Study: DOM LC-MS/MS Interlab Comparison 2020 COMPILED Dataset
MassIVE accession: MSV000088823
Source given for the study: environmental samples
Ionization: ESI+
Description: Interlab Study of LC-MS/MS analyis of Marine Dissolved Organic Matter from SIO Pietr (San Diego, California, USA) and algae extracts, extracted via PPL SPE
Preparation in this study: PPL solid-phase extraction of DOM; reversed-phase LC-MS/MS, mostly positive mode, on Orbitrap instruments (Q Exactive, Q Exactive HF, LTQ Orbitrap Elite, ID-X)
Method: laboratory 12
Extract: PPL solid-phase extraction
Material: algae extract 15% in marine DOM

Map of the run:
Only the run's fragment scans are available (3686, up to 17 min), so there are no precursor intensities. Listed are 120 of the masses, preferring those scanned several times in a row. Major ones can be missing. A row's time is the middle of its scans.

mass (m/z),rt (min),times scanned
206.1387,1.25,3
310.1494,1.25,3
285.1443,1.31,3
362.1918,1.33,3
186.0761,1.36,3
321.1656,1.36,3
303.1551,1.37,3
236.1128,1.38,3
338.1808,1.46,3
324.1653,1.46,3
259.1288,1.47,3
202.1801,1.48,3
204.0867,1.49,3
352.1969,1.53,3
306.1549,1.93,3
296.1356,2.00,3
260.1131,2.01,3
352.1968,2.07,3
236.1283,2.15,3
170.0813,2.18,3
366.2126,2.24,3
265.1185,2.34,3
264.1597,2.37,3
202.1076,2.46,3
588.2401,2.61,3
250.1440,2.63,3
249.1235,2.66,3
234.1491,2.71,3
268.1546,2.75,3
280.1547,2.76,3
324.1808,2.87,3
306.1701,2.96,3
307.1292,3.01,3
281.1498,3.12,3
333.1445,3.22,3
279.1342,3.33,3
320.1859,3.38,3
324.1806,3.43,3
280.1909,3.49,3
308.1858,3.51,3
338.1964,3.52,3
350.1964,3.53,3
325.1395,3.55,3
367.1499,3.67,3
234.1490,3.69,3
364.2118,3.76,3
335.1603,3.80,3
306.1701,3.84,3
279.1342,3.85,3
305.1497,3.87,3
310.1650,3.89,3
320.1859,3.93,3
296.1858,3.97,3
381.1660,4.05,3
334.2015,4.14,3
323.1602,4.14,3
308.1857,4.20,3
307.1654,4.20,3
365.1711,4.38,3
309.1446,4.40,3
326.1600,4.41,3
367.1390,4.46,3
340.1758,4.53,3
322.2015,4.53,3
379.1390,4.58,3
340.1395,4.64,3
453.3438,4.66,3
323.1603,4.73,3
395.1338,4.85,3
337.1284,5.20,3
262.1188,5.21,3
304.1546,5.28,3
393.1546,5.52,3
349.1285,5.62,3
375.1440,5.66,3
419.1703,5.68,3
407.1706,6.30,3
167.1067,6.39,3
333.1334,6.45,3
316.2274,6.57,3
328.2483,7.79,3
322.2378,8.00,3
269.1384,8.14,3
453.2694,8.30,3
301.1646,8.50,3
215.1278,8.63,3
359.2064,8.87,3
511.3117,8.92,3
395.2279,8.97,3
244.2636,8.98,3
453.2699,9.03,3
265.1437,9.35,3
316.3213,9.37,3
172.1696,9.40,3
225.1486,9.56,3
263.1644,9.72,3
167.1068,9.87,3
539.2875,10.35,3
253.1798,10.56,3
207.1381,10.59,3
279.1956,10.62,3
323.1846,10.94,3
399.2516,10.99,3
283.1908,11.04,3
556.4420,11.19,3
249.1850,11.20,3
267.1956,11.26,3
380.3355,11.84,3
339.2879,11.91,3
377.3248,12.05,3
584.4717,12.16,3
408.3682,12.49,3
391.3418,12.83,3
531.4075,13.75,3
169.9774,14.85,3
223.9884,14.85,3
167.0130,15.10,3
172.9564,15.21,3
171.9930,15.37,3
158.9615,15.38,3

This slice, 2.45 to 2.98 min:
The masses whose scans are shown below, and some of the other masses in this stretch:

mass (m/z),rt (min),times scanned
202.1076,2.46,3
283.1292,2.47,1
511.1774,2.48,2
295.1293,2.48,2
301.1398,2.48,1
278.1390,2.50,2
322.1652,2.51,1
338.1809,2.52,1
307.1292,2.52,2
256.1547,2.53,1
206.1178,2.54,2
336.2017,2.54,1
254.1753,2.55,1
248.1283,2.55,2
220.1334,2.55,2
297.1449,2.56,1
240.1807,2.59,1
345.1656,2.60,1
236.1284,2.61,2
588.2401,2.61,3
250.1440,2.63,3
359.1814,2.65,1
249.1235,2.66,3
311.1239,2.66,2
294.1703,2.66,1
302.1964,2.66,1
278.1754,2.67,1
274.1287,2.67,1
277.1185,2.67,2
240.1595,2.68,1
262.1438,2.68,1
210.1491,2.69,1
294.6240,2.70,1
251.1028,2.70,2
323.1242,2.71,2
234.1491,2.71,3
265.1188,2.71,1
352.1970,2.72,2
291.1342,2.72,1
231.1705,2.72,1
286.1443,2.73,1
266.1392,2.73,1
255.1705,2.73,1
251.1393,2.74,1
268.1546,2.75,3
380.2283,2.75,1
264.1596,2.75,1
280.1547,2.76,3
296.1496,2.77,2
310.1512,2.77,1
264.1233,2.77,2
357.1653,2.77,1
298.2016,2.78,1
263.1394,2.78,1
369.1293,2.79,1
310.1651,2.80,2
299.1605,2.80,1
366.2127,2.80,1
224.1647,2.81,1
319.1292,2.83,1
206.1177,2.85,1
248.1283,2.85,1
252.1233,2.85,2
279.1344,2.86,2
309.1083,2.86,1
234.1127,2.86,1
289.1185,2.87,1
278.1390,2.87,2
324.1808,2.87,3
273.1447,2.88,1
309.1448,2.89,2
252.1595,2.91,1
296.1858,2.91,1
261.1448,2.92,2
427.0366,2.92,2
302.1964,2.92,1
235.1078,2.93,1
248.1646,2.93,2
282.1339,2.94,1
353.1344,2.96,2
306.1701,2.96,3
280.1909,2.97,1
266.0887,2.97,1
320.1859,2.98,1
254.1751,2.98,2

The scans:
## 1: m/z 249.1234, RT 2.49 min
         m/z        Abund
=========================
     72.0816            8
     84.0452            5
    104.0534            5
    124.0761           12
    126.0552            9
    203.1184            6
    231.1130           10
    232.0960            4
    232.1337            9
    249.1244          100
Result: Tentative composition C13H17N2O3+. (p = 0.75).
Peaks: m/z 249.1244 precursor; m/z 231.1130 C13H15N2O2+ (H2O lost); m/z 203.1184 C12H15N2O+ (CH2O2 lost); m/z 126.0552 C6H8NO2+; m/z 124.0761 C7H10NO+; m/z 84.0452 C4H6NO+; m/z 72.0816 C4H10N+

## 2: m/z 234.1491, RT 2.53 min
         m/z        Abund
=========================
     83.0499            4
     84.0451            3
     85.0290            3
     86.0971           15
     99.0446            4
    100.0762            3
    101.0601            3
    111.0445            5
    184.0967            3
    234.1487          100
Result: Ion formula C14H20NO2+; adduct and structure open. (p = 0.99).
Peaks: m/z 234.1487 precursor; m/z 111.0445 C6H7O2+; m/z 101.0601 C5H9O2+; m/z 100.0762 C5H10NO+; m/z 99.0446 C5H7O2+; m/z 86.0971 C5H12N+; m/z 85.0290 C4H5O2+; m/z 84.0451 C4H6NO+; m/z 83.0499 C5H7O+

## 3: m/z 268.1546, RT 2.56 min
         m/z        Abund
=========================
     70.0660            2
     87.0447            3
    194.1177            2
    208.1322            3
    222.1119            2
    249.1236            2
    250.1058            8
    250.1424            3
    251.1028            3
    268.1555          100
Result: Tentative composition C14H22NO4+. This scan alone may not settle the call. (p = 0.74).
Peaks: m/z 268.1555 precursor; m/z 194.1177 C11H16NO2+ (C3H6O2 lost); m/z 87.0447 C4H7O2+; m/z 70.0660 C4H8N+

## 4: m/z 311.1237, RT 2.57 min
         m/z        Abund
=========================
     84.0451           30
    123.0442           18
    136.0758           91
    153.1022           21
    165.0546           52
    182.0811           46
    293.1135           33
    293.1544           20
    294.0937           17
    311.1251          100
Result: C14H18N2O6, [M+H]+: Glutamyltyrosine or an isomer (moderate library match). NC(CCC(O)=NC(Cc1ccc(O)cc1)C(=O)O)C(=O)O. Class: Organic acids and derivatives / Carboxylic acids and derivatives.
Peaks: m/z 311.1251 precursor; m/z 182.0811 C9H12NO3+; m/z 165.0546 C9H9O3+; m/z 136.0758 C8H10NO+; m/z 123.0442 C7H7O2+; m/z 84.0451 C4H6NO+

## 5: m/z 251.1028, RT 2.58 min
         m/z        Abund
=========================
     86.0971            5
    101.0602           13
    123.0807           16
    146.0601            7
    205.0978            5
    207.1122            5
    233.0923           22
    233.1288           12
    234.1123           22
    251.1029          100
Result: Ion formula C12H15N2O4+; adduct and structure open. (p = 0.94).
Peaks: m/z 251.1029 precursor; m/z 233.0923 C12H13N2O3+ (H2O lost); m/z 205.0978 C11H13N2O2+ (CH2O2 lost); m/z 146.0601 C9H8NO+; m/z 101.0602 C5H9O2+

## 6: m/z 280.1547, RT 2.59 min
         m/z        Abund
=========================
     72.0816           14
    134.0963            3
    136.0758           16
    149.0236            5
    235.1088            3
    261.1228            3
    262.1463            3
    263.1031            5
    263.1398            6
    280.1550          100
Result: Ion formula C15H22NO4+; adduct and structure open. (p = 1.00).
Peaks: m/z 280.1550 precursor; m/z 149.0236 C8H5O3+; m/z 136.0758 C8H10NO+; m/z 134.0963 C9H12N+; m/z 72.0816 C4H10N+

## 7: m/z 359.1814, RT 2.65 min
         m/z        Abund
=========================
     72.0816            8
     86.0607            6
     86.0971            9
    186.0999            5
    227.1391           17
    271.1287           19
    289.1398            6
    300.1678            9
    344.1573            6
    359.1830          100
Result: C16H27N2O7+; most likely C16H26N2O7 as [M+H]+. No structure assigned. (p = 0.85).
Peaks: m/z 359.1830 precursor; m/z 300.1678 C14H24N2O5+•; m/z 289.1398 C12H21N2O6+ (C4H6O lost); m/z 271.1287 C12H19N2O5+ (C4H8O2 lost); m/z 227.1391 C11H19N2O3+; m/z 86.0971 C5H12N+; m/z 86.0607 C4H8NO+; m/z 72.0816 C4H10N+

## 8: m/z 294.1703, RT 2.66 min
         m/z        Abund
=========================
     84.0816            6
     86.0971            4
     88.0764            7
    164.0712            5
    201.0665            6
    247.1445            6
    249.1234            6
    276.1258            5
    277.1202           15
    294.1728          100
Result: Low-mass fragments fit 88.0764 C4H10NO+, 86.0971 C5H12N+, 84.0816 C5H10N+. Often a marker: 86.0971 (leucine or isoleucine immonium), 84.0816 (lysine or pipecolate immonium); isomers are possible. Formula: undetermined. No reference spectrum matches.

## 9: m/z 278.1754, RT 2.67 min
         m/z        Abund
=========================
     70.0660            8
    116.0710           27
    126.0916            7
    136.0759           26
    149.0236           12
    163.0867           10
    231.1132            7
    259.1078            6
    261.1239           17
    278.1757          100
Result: C16H24NO3+; most likely C16H23NO3 as [M+H]+. No structure assigned. (p = 0.73).
Peaks: m/z 278.1757 precursor; m/z 149.0236 C8H5O3+; m/z 136.0759 C8H10NO+; m/z 126.0916 C7H12NO+; m/z 116.0710 C5H10NO2+; m/z 70.0660 C4H8N+

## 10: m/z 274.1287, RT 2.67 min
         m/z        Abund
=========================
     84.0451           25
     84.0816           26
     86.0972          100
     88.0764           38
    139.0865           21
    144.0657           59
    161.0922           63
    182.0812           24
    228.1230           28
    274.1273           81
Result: Precursor loses CH2O2 to 228.1230. Low-mass fragments fit 144.0657 C6H10NO3+, 88.0764 C4H10NO+, 86.0972 C5H12N+, 84.0816 C5H10N+, 84.0451 C4H6NO+. Often a marker: 86.0972 (leucine or isoleucine immonium), 84.0816 (lysine or pipecolate immonium), 84.0451 (glutamate or glutamine fragment); isomers are possible. Formula: undetermined. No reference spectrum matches.

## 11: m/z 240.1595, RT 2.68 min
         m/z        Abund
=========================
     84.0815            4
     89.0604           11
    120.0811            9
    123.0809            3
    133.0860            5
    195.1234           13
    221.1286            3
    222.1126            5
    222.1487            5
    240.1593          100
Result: C13H22NO3+; most likely C13H21NO3 as [M+H]+. No structure assigned. (p = 0.84).
Peaks: m/z 240.1593 precursor; m/z 222.1487 C13H20NO2+ (H2O lost); m/z 120.0811 C8H10N+; m/z 84.0815 C5H10N+

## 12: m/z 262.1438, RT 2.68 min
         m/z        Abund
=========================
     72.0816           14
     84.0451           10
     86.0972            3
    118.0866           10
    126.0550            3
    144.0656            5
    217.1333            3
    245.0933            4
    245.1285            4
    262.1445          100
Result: Ion formula C15H20NO3+; adduct and structure open. (p = 0.99).
Peaks: m/z 262.1445 precursor; m/z 144.0656 C6H10NO3+; m/z 126.0550 C6H8NO2+; m/z 118.0866 C5H12NO2+; m/z 86.0972 C5H12N+; m/z 84.0451 C4H6NO+; m/z 72.0816 C4H10N+

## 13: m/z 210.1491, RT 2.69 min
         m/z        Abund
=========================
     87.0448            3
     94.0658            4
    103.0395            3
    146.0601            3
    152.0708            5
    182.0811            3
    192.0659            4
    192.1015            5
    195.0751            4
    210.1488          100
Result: C12H20NO2+; most likely C12H19NO2 as [M+H]+. No structure assigned. (p = 0.85).
Peaks: m/z 210.1488 precursor; m/z 152.0708 C8H10NO2+ (C4H10 lost); m/z 94.0658 C6H8N+; m/z 87.0448 C4H7O2+

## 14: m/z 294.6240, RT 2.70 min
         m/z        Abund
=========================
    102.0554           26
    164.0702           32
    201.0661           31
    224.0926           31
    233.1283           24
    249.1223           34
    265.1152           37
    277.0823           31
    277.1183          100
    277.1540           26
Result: Formula: undetermined. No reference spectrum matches.

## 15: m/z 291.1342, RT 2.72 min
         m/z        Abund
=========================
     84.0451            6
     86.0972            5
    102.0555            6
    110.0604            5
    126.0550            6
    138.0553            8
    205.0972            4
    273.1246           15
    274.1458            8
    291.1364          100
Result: Tentative composition C15H19N2O4+. (p = 0.86).
Peaks: m/z 291.1364 precursor; m/z 273.1246 C15H17N2O3+ (H2O lost); m/z 205.0972 C11H13N2O2+ (C4H6O2 lost); m/z 138.0553 C7H8NO2+; m/z 126.0550 C6H8NO2+; m/z 110.0604 C6H8NO+; m/z 102.0555 C4H8NO2+; m/z 86.0972 C5H12N+; m/z 84.0451 C4H6NO+

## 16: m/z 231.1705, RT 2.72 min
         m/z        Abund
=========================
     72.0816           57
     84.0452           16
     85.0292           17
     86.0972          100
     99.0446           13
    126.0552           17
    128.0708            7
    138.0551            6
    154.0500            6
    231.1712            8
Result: C11H23N2O3+; most likely C11H22N2O3 as [M+H]+. No structure assigned. (p = 0.99). Class: Carboxylic acids and derivatives.
Peaks: m/z 231.1712 precursor; m/z 128.0708 C6H10NO2+; m/z 126.0552 C6H8NO2+; m/z 99.0446 C5H7O2+; m/z 86.0972 C5H12N+; m/z 85.0292 C4H5O2+; m/z 84.0452 C4H6NO+; m/z 72.0816 C4H10N+

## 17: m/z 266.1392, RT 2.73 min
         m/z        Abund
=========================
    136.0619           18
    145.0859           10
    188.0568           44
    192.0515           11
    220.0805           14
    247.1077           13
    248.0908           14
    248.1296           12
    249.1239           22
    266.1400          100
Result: Ion formula C14H20NO4+; adduct and structure open. This scan alone may not settle the call.

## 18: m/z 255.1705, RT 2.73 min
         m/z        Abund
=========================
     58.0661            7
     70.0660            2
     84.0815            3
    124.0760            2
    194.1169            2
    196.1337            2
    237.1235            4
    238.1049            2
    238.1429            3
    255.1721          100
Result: Tentative composition C13H23N2O3+. (p = 0.84).
Peaks: m/z 255.1721 precursor; m/z 196.1337 C11H18NO2+ (C2H5NO lost); m/z 124.0760 C7H10NO+; m/z 84.0815 C5H10N+; m/z 70.0660 C4H8N+; m/z 58.0661 C3H8N+

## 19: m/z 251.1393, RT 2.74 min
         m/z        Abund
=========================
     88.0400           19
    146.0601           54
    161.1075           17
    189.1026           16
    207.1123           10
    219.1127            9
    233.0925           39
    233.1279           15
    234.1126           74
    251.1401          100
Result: C13H19N2O3+; most likely C13H18N2O3 as [M+H]+. No structure assigned. (p = 0.84).
Peaks: m/z 251.1401 precursor; m/z 234.1126 C13H16NO3+ (NH3 lost); m/z 219.1127 C12H15N2O2+ (CH4O lost); m/z 189.1026 C11H13N2O+ (C2H6O2 lost); m/z 161.1075 C10H13N2+ (C3H6O3 lost); m/z 146.0601 C9H8NO+; m/z 88.0400 C3H6NO2+

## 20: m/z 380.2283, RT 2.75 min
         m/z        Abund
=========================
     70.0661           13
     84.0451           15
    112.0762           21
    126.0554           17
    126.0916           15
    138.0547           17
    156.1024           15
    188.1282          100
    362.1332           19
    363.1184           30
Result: Tentative composition C17H34NO8+. This spectrum alone may not be enough to confirm it. (p = 0.58).
Peaks: m/z 188.1282 C9H18NO3+; m/z 156.1024 C8H14NO2+

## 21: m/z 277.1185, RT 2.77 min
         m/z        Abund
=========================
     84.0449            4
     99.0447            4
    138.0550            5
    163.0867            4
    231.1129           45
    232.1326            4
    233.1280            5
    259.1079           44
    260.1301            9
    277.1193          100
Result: Ion formula C14H17N2O4+; adduct and structure open. (p = 1.00).
Peaks: m/z 277.1193 precursor; m/z 259.1079 C14H15N2O3+ (H2O lost); m/z 231.1129 C13H15N2O2+ (CH2O2 lost); m/z 163.0867 C9H11N2O+; m/z 138.0550 C7H8NO2+; m/z 99.0447 C5H7O2+; m/z 84.0449 C4H6NO+

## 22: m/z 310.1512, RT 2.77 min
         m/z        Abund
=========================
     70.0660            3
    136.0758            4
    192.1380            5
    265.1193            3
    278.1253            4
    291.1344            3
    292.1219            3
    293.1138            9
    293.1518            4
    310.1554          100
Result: Precursor loses CH4O to 278.1253. Low-mass fragments fit 136.0758 C8H10NO+, 70.0660 C4H8N+. Often a marker: 136.0758 (tyrosine immonium), 70.0660 (proline immonium); isomers are possible. Formula: undetermined. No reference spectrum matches.

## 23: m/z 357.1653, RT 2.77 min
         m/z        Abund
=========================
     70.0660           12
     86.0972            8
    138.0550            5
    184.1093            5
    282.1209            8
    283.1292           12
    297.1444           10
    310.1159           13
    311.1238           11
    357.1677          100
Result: Tentative composition C16H25N2O7+. (p = 0.80).
Peaks: m/z 357.1677 precursor; m/z 311.1238 C14H19N2O6+ (C2H6O lost); m/z 310.1159 C14H18N2O6+•; m/z 297.1444 C14H21N2O5+ (C2H4O2 lost); m/z 283.1292 C13H19N2O5+ (C3H6O2 lost); m/z 282.1209 C13H18N2O5+•; m/z 138.0550 C7H8NO2+; m/z 86.0972 C5H12N+; m/z 70.0660 C4H8N+

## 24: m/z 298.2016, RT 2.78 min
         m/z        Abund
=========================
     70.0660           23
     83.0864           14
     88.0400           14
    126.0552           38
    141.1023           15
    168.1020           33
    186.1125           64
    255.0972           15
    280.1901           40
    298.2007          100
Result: C16H28NO4+; most likely C16H27NO4 as [M+H]+. No structure assigned. (p = 0.77).
Peaks: m/z 298.2007 precursor; m/z 186.1125 C9H16NO3+; m/z 168.1020 C9H14NO2+; m/z 126.0552 C6H8NO2+; m/z 88.0400 C3H6NO2+; m/z 83.0864 C6H11+; m/z 70.0660 C4H8N+

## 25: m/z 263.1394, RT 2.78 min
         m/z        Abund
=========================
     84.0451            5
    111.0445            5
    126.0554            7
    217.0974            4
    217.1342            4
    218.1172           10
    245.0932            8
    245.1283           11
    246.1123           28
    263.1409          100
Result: Ion formula C14H19N2O3+; adduct and structure open. (p = 0.99).
Peaks: m/z 263.1409 precursor; m/z 246.1123 C14H16NO3+ (NH3 lost); m/z 245.1283 C14H17N2O2+ (H2O lost); m/z 217.1342 C13H17N2O+ (CH2O2 lost); m/z 217.0974 C12H13N2O2+ (C2H6O lost); m/z 126.0554 C6H8NO2+; m/z 111.0445 C6H7O2+; m/z 84.0451 C4H6NO+

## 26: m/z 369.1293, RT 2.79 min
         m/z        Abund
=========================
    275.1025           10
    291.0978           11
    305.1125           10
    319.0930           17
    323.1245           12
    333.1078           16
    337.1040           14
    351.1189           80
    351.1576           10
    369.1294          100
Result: C16H21N2O8+; most likely C16H20N2O8 as [M+H]+. No structure assigned. (p = 0.81).
Peaks: m/z 369.1294 precursor; m/z 351.1189 C16H19N2O7+ (H2O lost); m/z 337.1040 C15H17N2O7+ (CH4O lost); m/z 333.1078 C16H17N2O6+ (2 H2O lost); m/z 323.1245 C15H19N2O6+ (CH2O2 lost); m/z 319.0930 C15H15N2O6+; m/z 305.1125 C12H19NO8+•; m/z 291.0978 C14H15N2O5+ (C2H6O3 lost); m/z 275.1025 C14H15N2O4+ (C2H6O4 lost)

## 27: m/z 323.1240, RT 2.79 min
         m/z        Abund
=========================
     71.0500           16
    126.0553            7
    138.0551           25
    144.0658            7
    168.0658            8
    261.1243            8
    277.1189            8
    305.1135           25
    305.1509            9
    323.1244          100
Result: Tentative composition C15H19N2O6+. (p = 0.89).
Peaks: m/z 323.1244 precursor; m/z 305.1135 C15H17N2O5+ (H2O lost); m/z 277.1189 C14H17N2O4+ (CH2O2 lost); m/z 261.1243 C14H17N2O3+ (CH2O3 lost); m/z 168.0658 C8H10NO3+; m/z 144.0658 C6H10NO3+; m/z 138.0551 C7H8NO2+; m/z 126.0553 C6H8NO2+; m/z 71.0500 C4H7O+

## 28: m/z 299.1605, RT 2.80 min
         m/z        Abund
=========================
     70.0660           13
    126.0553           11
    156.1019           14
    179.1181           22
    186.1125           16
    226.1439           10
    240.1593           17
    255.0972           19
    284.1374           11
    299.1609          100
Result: C14H23N2O5+; most likely C14H22N2O5 as [M+H]+. No structure assigned. (p = 0.85).
Peaks: m/z 299.1609 precursor; m/z 284.1374 C13H20N2O5+•; m/z 240.1593 C13H22NO3+ (CHNO2 lost); m/z 226.1439 C12H20NO3+ (C2H3NO2 lost); m/z 186.1125 C9H16NO3+; m/z 179.1181 C10H15N2O+; m/z 156.1019 C8H14NO2+; m/z 126.0553 C6H8NO2+; m/z 70.0660 C4H8N+

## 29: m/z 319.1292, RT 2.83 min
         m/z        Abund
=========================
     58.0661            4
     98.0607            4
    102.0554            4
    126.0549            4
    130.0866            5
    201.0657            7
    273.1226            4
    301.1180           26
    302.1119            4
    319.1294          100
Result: Tentative composition C16H19N2O5+. (p = 0.65).
Peaks: m/z 319.1294 precursor; m/z 301.1180 C16H17N2O4+ (H2O lost); m/z 201.0657 C11H9N2O2+; m/z 130.0866 C6H12NO2+; m/z 126.0549 C6H8NO2+; m/z 102.0554 C4H8NO2+; m/z 98.0607 C5H8NO+; m/z 58.0661 C3H8N+

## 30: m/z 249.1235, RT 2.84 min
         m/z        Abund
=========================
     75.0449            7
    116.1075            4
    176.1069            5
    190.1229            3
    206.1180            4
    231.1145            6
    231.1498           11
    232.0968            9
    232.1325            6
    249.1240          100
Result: Tentative composition C13H17N2O3+. (p = 0.81).
Peaks: m/z 249.1240 precursor; m/z 232.0968 C13H14NO3+ (NH3 lost); m/z 231.1145 C13H15N2O2+ (H2O lost); m/z 206.1180 C12H16NO2+ (HNCO lost); m/z 190.1229 C12H16NO+ (CHNO2 lost); m/z 176.1069 C11H14NO+ (C2H3NO2 lost); m/z 75.0449 C3H7O2+

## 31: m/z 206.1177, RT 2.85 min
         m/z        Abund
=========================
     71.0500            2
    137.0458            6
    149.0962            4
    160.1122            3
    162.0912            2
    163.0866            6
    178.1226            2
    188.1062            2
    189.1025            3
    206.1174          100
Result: Ion formula C12H16NO2+; adduct and structure open. (p = 0.99).
Peaks: m/z 206.1174 precursor; m/z 178.1226 C11H16NO+ (CO lost); m/z 162.0912 C10H12NO+ (C2H4O lost); m/z 160.1122 C11H14N+ (CH2O2 lost); m/z 149.0962 C10H13O+ (C2H3NO lost); m/z 71.0500 C4H7O+

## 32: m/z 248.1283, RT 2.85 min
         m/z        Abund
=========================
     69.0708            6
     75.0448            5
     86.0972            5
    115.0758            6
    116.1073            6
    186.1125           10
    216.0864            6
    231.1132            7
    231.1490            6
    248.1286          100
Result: Ion formula C14H18NO3+; adduct and structure open. (p = 0.98).
Peaks: m/z 248.1286 precursor; m/z 116.1073 C6H14NO+; m/z 115.0758 C6H11O2+; m/z 86.0972 C5H12N+; m/z 75.0448 C3H7O2+; m/z 69.0708 C5H9+

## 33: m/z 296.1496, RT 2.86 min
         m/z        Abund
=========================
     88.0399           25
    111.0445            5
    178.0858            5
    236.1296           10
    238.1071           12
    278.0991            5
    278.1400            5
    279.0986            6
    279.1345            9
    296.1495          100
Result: Tentative composition C15H22NO5+. (p = 0.80).
Peaks: m/z 296.1495 precursor; m/z 278.1400 C15H20NO4+ (H2O lost); m/z 236.1296 C13H18NO3+ (C2H4O2 lost); m/z 111.0445 C6H7O2+; m/z 88.0399 C3H6NO2+

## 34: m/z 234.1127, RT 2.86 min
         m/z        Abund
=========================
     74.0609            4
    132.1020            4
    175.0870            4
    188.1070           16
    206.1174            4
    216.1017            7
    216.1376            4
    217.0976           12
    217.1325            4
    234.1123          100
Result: Ion formula C13H16NO3+; adduct and structure open. (p = 1.00).
Peaks: m/z 234.1123 precursor; m/z 216.1017 C13H14NO2+ (H2O lost); m/z 206.1174 C12H16NO2+ (CO lost); m/z 188.1070 C12H14NO+ (CH2O2 lost); m/z 74.0609 C3H8NO+

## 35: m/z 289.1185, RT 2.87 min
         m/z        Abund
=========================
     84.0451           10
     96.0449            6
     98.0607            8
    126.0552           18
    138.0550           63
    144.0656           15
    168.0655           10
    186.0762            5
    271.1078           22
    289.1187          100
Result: Tentative composition C15H17N2O4+. (p = 0.76).
Peaks: m/z 289.1187 precursor; m/z 271.1078 C15H15N2O3+ (H2O lost); m/z 186.0762 C8H12NO4+; m/z 168.0655 C8H10NO3+; m/z 144.0656 C6H10NO3+; m/z 138.0550 C7H8NO2+; m/z 126.0552 C6H8NO2+; m/z 98.0607 C5H8NO+; m/z 96.0449 C5H6NO+; m/z 84.0451 C4H6NO+

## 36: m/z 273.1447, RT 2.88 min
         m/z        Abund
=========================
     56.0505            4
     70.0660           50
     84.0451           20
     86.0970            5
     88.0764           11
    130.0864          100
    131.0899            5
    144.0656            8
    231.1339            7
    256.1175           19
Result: C12H21N2O5+; most likely C12H20N2O5 as [M+H]+. No structure assigned. (p = 0.96). Class: Carboxylic acids and derivatives.
Peaks: m/z 231.1339 C10H19N2O4+ (C2H2O lost); m/z 144.0656 C6H10NO3+; m/z 130.0864 C6H12NO2+; m/z 88.0764 C4H10NO+; m/z 86.0970 C5H12N+; m/z 84.0451 C4H6NO+; m/z 70.0660 C4H8N+; m/z 56.0505 C3H6N+
Possible structures for C12H20N2O5 [M+H]+ (probability): COC(=O)C(N)CCC(=O)N1CCCC1C(=O)OC (in silico): 17%; not listed: 83%

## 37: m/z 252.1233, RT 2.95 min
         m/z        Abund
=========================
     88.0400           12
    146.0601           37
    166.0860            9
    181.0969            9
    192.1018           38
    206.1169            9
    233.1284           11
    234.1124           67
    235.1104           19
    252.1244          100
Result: C13H18NO4+; most likely C13H17NO4 as [M+H]+. No structure assigned. (p = 0.98). Class: Carboxylic acids and derivatives.
Peaks: m/z 252.1244 precursor; m/z 234.1124 C13H16NO3+ (H2O lost); m/z 192.1018 C11H14NO2+ (C2H4O2 lost); m/z 166.0860 C9H12NO2+ (C4H6O2 lost); m/z 146.0601 C9H8NO+; m/z 88.0400 C3H6NO2+

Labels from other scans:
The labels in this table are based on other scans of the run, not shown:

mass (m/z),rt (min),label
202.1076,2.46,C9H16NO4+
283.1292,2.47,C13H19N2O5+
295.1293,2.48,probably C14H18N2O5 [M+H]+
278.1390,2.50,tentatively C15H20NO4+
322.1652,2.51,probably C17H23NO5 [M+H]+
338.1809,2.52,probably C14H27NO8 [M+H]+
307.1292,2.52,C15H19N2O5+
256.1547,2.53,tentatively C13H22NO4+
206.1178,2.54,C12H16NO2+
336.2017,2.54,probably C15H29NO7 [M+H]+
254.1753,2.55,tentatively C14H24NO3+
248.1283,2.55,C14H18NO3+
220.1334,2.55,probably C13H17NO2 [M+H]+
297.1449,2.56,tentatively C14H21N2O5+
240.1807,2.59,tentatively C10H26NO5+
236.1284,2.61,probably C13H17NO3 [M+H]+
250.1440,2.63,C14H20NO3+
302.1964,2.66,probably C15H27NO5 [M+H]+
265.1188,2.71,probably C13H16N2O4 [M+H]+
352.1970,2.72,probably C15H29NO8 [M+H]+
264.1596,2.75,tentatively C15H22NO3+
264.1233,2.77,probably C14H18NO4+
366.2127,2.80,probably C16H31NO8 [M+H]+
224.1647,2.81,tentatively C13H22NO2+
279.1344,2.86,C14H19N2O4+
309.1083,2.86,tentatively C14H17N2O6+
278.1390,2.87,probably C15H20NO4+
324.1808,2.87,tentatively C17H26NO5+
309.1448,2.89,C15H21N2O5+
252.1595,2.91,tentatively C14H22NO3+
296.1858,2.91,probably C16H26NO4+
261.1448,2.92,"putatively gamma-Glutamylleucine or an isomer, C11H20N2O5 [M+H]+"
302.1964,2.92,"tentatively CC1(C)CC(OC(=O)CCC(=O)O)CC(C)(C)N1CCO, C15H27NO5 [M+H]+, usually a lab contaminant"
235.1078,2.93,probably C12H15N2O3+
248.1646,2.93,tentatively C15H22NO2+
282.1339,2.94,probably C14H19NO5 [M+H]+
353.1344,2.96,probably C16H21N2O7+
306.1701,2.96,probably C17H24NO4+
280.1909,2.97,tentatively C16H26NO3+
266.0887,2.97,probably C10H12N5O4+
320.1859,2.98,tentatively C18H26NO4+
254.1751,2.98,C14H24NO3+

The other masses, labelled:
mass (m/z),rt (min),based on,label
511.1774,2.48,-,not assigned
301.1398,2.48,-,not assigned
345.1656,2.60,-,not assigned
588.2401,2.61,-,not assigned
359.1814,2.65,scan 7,probably C16H26N2O7 [M+H]+
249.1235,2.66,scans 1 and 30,tentatively C13H17N2O3+
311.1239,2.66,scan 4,"tentatively Glutamyltyrosine or an isomer, C14H18N2O6 [M+H]+"
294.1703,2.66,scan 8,not assigned
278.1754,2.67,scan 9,probably C16H23NO3 [M+H]+
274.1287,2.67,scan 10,not assigned
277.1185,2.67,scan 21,C14H17N2O4+
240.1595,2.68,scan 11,probably C13H21NO3 [M+H]+
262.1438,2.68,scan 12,C15H20NO3+
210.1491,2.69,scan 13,probably C12H19NO2 [M+H]+
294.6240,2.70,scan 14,not assigned
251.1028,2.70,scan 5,C12H15N2O4+
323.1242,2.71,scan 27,tentatively C15H19N2O6+
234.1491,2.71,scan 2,C14H20NO2+
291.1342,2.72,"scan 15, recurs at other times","tentatively C15H19N2O4+ (perhaps background, or a peak's tail)"
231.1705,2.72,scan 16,probably C11H22N2O3 [M+H]+
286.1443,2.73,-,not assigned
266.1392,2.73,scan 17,probably C14H20NO4+
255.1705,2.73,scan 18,tentatively C13H23N2O3+
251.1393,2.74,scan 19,probably C13H18N2O3 [M+H]+
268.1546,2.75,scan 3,tentatively C14H22NO4+
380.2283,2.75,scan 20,tentatively C17H34NO8+
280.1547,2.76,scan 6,C15H22NO4+
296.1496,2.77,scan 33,tentatively C15H22NO5+
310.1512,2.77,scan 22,not assigned
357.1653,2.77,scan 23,tentatively C16H25N2O7+
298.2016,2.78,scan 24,probably C16H27NO4 [M+H]+
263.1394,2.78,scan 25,C14H19N2O3+
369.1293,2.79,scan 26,probably C16H20N2O8 [M+H]+
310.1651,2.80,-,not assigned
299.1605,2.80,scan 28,probably C14H22N2O5 [M+H]+
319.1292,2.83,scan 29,tentatively C16H19N2O5+
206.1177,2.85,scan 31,C12H16NO2+
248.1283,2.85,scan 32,C14H18NO3+
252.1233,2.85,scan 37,probably C13H17NO4 [M+H]+
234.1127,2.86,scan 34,C13H16NO3+
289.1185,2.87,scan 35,tentatively C15H17N2O4+
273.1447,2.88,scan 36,probably C12H20N2O5 [M+H]+
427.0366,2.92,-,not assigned